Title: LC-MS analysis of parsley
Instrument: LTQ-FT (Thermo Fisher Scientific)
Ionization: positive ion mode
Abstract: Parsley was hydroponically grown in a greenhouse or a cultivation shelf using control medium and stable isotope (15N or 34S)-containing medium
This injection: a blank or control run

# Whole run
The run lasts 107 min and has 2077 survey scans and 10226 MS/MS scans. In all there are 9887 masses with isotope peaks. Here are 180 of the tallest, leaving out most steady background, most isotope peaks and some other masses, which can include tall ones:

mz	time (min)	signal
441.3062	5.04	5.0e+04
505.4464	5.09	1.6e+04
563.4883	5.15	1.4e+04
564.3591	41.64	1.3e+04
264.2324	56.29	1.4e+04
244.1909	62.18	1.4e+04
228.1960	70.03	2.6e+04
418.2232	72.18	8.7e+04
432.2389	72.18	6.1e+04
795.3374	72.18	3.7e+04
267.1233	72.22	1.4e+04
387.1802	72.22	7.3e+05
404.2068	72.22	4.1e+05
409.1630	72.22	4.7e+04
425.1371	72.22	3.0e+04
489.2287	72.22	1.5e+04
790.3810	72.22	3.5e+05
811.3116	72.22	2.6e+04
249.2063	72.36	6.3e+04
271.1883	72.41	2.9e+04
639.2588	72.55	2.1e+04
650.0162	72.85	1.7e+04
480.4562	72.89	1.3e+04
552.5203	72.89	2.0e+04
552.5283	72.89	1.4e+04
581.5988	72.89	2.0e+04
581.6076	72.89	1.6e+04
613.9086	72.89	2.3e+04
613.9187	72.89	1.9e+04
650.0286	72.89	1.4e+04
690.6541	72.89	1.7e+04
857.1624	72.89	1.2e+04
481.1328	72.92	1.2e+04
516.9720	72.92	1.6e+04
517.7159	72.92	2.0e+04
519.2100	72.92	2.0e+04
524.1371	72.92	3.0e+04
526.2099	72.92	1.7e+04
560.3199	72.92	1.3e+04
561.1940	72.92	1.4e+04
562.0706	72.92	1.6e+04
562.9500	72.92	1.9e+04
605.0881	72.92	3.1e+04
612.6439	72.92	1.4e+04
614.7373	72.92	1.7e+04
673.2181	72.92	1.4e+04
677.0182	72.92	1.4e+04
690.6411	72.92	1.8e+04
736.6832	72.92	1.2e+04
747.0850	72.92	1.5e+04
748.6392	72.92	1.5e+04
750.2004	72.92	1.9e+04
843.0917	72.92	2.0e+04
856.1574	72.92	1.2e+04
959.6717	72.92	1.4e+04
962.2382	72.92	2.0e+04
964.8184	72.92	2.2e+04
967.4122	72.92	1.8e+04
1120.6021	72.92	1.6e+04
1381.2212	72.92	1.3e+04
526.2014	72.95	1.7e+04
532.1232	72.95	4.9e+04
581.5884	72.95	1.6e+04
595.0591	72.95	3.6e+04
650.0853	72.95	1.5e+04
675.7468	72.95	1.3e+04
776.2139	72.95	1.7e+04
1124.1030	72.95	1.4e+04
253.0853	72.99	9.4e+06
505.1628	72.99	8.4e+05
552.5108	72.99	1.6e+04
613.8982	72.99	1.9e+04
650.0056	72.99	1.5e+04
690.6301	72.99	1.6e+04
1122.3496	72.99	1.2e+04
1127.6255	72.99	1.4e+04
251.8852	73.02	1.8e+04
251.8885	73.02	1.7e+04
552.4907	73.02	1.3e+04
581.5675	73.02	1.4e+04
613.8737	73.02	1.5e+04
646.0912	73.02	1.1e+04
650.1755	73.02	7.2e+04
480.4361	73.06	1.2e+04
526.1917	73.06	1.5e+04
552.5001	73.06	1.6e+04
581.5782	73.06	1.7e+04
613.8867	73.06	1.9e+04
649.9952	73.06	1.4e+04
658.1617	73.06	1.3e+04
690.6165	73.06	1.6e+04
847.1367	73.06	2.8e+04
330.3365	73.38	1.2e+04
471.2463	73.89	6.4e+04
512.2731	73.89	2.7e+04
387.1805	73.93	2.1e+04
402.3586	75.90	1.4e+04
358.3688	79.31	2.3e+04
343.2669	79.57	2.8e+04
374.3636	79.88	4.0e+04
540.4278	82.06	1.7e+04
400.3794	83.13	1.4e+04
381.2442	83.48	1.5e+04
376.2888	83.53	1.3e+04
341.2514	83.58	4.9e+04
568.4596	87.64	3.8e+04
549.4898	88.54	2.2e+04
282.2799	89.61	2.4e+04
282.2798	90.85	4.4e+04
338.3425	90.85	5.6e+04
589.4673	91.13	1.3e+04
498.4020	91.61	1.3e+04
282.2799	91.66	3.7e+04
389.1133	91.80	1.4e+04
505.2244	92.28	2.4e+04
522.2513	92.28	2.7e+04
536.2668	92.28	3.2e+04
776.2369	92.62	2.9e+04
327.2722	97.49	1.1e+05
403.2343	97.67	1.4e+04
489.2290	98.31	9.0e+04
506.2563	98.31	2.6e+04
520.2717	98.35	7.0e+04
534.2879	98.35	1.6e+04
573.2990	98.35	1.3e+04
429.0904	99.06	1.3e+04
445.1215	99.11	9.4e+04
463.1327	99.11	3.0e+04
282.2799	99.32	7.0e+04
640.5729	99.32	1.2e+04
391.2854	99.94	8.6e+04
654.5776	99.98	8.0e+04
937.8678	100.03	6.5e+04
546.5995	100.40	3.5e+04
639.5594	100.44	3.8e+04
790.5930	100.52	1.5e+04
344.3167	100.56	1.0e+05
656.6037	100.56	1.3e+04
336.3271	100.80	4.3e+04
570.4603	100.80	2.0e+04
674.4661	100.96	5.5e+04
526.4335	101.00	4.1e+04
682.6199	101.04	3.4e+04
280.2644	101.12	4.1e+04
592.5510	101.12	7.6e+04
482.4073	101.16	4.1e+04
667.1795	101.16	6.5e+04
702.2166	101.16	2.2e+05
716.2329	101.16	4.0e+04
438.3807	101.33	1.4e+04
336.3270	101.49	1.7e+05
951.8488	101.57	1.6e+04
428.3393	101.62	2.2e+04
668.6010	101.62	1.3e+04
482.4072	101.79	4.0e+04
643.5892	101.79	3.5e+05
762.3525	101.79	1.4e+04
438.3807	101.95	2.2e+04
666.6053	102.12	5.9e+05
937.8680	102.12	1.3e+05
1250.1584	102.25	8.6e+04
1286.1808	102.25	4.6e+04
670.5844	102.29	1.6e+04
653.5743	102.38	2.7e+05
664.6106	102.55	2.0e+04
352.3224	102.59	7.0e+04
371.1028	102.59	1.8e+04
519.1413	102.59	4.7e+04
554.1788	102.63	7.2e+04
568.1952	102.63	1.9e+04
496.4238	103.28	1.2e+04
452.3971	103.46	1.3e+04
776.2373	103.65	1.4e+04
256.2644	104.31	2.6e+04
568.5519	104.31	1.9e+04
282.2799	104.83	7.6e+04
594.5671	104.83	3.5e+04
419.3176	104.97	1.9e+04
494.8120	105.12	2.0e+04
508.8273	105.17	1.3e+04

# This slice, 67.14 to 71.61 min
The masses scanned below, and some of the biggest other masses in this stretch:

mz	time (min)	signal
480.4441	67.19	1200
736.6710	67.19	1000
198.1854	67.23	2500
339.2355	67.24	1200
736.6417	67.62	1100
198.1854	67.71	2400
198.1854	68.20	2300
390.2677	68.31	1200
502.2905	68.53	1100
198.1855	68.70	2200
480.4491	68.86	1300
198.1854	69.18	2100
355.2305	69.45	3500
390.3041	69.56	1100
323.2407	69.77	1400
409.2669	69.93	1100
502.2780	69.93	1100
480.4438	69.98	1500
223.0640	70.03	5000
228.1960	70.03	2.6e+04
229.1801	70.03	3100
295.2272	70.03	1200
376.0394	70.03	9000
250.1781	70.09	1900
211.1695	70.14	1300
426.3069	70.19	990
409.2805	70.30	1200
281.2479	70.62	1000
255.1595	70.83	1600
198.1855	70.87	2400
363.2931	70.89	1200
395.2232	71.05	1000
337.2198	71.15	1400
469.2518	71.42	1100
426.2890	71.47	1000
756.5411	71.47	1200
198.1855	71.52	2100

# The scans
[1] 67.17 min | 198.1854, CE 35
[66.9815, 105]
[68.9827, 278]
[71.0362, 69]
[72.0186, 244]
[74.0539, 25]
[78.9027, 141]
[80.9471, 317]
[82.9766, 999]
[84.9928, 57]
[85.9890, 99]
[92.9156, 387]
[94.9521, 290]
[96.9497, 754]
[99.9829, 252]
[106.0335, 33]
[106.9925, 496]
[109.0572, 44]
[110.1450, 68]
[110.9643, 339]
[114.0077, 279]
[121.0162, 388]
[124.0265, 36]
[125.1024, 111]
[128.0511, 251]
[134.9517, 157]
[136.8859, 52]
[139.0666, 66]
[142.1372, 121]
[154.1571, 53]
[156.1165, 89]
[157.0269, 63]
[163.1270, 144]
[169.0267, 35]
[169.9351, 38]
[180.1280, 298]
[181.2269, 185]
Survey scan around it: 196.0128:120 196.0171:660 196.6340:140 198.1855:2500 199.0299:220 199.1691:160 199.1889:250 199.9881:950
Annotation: Best ion formula, uncertain: C12H24NO+. Much of the strong signal is not assigned to this ion.

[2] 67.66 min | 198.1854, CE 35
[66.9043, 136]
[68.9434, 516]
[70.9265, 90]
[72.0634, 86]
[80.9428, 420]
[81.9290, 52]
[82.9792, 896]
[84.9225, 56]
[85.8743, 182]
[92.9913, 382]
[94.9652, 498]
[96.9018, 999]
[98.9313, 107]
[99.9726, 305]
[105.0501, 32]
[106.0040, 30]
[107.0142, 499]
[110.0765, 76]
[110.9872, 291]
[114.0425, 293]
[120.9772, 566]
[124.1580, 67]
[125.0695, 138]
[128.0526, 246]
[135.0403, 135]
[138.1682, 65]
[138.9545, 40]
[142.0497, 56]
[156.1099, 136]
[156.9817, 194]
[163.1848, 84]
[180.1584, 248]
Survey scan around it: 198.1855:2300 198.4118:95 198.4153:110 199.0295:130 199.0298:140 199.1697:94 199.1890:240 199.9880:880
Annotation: Best ion formula, uncertain: C12H24NO+. Much of the strong signal is not assigned to this ion.

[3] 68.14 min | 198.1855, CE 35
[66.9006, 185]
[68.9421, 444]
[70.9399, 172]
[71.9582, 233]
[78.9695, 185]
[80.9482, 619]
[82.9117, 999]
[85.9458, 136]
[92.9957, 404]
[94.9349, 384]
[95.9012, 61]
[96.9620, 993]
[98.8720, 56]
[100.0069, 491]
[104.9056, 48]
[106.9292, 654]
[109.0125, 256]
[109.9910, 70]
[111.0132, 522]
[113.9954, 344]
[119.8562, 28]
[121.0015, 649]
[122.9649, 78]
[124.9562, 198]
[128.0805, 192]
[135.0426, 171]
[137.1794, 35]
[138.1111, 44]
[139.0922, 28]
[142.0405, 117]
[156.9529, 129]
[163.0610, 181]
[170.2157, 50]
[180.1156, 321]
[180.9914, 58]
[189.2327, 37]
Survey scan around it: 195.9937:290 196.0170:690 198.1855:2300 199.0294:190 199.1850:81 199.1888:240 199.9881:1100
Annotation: Best ion formula, uncertain: C12H24NO+. Much of the strong signal is not assigned to this ion.

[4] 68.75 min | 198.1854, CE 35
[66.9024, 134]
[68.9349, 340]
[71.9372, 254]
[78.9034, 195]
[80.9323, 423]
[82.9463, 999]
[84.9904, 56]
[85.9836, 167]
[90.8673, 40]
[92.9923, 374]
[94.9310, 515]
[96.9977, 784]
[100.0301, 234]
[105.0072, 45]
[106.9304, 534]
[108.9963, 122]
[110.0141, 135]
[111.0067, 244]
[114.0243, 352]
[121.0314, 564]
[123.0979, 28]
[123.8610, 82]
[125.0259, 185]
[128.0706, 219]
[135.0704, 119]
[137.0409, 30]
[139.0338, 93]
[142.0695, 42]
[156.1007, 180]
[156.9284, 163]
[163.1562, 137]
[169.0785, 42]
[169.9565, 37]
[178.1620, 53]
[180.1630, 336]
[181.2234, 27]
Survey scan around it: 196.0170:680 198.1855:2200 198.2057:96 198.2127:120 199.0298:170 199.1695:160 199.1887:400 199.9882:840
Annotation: Best ion formula, uncertain: C12H24NO+. Much of the strong signal is not assigned to this ion.

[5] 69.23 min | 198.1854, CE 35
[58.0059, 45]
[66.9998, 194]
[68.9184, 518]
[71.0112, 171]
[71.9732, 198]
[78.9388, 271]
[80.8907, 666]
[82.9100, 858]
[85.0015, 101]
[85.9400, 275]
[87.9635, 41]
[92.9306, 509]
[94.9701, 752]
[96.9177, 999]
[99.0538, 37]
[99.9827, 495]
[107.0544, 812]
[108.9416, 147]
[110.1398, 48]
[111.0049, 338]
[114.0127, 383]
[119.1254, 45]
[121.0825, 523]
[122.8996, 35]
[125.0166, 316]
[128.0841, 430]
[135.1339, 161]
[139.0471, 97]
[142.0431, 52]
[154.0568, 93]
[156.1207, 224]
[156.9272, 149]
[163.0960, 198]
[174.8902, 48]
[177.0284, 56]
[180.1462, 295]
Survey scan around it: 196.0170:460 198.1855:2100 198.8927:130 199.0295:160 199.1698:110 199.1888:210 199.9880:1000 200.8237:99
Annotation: Best ion formula, uncertain: C12H24NO+. Much of the strong signal is not assigned to this ion.

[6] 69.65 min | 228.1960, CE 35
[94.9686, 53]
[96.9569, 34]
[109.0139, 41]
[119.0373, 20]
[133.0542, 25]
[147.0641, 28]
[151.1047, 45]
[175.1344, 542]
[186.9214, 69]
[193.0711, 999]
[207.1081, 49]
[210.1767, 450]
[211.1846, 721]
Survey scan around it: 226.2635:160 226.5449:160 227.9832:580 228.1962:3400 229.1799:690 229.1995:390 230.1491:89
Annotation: Best ion formula, uncertain: C13H26NO2+. This scan alone may not settle the call. Much of the strong signal is not assigned to this ion.

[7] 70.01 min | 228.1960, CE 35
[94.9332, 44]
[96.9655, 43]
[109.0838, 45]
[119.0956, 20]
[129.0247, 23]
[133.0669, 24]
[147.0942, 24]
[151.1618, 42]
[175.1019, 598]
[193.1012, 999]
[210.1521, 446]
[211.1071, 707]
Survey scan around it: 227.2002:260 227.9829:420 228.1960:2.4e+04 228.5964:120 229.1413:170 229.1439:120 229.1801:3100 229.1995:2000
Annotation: Best ion formula, uncertain: C13H26NO2+. This scan alone may not settle the call. Much of the strong signal is not assigned to this ion.

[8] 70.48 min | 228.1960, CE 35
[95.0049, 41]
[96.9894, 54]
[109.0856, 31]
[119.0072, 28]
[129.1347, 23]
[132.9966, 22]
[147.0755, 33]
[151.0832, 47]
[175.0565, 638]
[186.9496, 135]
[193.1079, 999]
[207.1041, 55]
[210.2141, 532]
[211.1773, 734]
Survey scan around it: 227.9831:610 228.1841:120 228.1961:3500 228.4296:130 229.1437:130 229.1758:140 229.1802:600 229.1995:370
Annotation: Best ion formula, uncertain: C13H26NO2+. Much of the strong signal is not assigned to this ion.

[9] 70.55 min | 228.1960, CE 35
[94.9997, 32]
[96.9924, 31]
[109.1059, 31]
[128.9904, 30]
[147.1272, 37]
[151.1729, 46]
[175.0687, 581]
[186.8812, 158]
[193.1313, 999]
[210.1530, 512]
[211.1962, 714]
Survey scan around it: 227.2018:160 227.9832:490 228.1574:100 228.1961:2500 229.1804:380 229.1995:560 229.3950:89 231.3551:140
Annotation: Best ion formula, uncertain: C13H26NO2+. This scan alone may not settle the call. Much of the strong signal is not assigned to this ion.

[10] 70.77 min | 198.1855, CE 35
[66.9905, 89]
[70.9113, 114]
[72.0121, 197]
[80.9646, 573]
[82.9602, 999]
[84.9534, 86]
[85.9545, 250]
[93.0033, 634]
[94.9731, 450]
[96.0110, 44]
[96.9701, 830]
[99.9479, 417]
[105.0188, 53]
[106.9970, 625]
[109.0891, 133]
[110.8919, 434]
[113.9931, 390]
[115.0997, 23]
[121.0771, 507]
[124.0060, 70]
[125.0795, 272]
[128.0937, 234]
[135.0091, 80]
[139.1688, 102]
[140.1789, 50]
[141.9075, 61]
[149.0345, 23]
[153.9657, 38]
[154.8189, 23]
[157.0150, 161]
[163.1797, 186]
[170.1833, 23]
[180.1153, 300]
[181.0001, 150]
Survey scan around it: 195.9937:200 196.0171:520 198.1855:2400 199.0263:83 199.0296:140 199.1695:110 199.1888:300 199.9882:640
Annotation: Best ion formula, uncertain: C12H24NO+. This scan alone may not settle the call. Much of the strong signal is not assigned to this ion.

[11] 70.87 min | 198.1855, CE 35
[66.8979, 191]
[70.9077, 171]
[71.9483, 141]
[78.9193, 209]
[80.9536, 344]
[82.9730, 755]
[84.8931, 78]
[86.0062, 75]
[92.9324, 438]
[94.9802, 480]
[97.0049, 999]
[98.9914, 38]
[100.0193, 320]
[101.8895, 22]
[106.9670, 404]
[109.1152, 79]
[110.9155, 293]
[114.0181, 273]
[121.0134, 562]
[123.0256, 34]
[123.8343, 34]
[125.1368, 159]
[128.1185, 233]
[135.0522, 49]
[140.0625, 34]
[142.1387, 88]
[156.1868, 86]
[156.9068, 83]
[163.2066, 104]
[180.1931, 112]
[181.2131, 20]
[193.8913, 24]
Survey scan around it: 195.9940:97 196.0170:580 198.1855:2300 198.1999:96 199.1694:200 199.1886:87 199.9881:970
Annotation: Best ion formula, uncertain: C12H24NO+. This scan alone may not settle the call. Much of the strong signal is not assigned to this ion.

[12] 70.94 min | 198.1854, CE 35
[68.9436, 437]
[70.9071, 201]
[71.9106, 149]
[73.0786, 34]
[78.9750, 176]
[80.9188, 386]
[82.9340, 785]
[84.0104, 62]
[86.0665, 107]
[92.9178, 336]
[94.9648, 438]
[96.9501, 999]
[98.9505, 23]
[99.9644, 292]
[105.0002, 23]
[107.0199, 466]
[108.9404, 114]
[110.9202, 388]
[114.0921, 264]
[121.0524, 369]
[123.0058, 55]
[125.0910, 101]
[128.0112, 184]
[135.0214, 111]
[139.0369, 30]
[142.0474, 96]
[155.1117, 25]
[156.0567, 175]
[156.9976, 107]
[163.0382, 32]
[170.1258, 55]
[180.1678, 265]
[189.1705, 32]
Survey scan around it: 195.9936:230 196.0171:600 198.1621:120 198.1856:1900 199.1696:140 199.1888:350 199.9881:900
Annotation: Best ion formula, uncertain: C12H24NO+. This scan alone may not settle the call. Much of the strong signal is not assigned to this ion.

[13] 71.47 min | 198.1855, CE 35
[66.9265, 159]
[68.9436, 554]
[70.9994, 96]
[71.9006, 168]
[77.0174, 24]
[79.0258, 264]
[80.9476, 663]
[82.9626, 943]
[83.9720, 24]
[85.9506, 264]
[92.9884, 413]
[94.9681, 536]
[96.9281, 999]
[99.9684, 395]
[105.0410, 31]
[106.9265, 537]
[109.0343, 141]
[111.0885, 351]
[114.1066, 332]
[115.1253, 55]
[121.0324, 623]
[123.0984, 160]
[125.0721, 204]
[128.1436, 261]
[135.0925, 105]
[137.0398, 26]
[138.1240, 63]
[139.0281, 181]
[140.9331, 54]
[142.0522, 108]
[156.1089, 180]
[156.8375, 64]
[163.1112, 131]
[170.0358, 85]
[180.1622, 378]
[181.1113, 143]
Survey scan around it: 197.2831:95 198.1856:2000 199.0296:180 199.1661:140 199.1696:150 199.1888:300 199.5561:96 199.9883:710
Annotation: Best ion formula, uncertain: C12H24NO+. This scan alone may not settle the call. Much of the strong signal is not assigned to this ion.

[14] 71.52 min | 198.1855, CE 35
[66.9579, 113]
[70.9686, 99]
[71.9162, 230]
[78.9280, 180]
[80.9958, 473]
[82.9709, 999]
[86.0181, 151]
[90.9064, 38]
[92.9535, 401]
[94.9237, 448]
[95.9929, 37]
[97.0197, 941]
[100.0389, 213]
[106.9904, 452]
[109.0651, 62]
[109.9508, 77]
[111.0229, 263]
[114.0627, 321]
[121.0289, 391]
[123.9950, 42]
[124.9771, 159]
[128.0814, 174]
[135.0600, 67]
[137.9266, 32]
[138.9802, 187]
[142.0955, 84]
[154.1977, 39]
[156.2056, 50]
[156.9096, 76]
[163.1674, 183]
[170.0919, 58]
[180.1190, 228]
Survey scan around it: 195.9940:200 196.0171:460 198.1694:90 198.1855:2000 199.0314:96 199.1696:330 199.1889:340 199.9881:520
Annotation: Best ion formula, uncertain: C12H24NO+. This scan alone may not settle the call. Much of the strong signal is not assigned to this ion.

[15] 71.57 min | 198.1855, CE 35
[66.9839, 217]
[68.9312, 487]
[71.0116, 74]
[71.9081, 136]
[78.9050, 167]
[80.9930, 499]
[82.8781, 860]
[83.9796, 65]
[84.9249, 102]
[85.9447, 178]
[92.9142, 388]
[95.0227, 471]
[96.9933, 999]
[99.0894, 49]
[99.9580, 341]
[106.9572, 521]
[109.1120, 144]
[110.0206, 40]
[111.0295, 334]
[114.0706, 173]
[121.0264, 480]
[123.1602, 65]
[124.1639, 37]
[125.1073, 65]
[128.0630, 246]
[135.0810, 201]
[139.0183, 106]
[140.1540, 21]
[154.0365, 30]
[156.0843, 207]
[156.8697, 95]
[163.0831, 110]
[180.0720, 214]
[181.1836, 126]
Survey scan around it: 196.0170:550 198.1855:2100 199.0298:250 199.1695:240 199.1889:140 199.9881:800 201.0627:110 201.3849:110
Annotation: Best ion formula, uncertain: C12H24NO+. This scan alone may not settle the call. Much of the strong signal is not assigned to this ion.

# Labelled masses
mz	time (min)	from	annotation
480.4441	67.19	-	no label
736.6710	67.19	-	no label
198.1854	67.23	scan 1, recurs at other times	tentatively C12H24NO+ (the spectrum may be mixed) (perhaps background, or a peak's tail)
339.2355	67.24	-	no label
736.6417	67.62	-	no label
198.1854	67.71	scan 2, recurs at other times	tentatively C12H24NO+ (the spectrum may be mixed) (perhaps background, or a peak's tail)
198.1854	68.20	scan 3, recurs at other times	tentatively C12H24NO+ (the spectrum may be mixed) (perhaps background, or a peak's tail)
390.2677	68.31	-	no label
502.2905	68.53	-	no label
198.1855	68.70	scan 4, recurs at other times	tentatively C12H24NO+ (the spectrum may be mixed) (perhaps background, or a peak's tail)
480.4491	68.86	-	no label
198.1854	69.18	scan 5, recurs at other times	tentatively C12H24NO+ (the spectrum may be mixed) (perhaps background, or a peak's tail)
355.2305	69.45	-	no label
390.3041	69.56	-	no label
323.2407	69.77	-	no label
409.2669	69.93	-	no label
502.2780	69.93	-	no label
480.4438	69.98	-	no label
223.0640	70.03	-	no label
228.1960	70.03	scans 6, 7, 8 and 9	tentatively C13H26NO2+ (the spectrum may be mixed)
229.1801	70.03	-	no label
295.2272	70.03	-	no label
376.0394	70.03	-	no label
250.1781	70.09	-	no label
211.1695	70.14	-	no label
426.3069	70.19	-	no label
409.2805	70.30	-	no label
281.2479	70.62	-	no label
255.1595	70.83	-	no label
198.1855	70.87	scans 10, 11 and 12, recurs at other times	tentatively C12H24NO+ (the spectrum may be mixed) (perhaps background, or a peak's tail)
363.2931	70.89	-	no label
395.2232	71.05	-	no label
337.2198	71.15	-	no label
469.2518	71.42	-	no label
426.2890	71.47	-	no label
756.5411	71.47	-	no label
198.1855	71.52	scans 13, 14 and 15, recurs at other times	tentatively C12H24NO+ (the spectrum may be mixed) (perhaps background, or a peak's tail)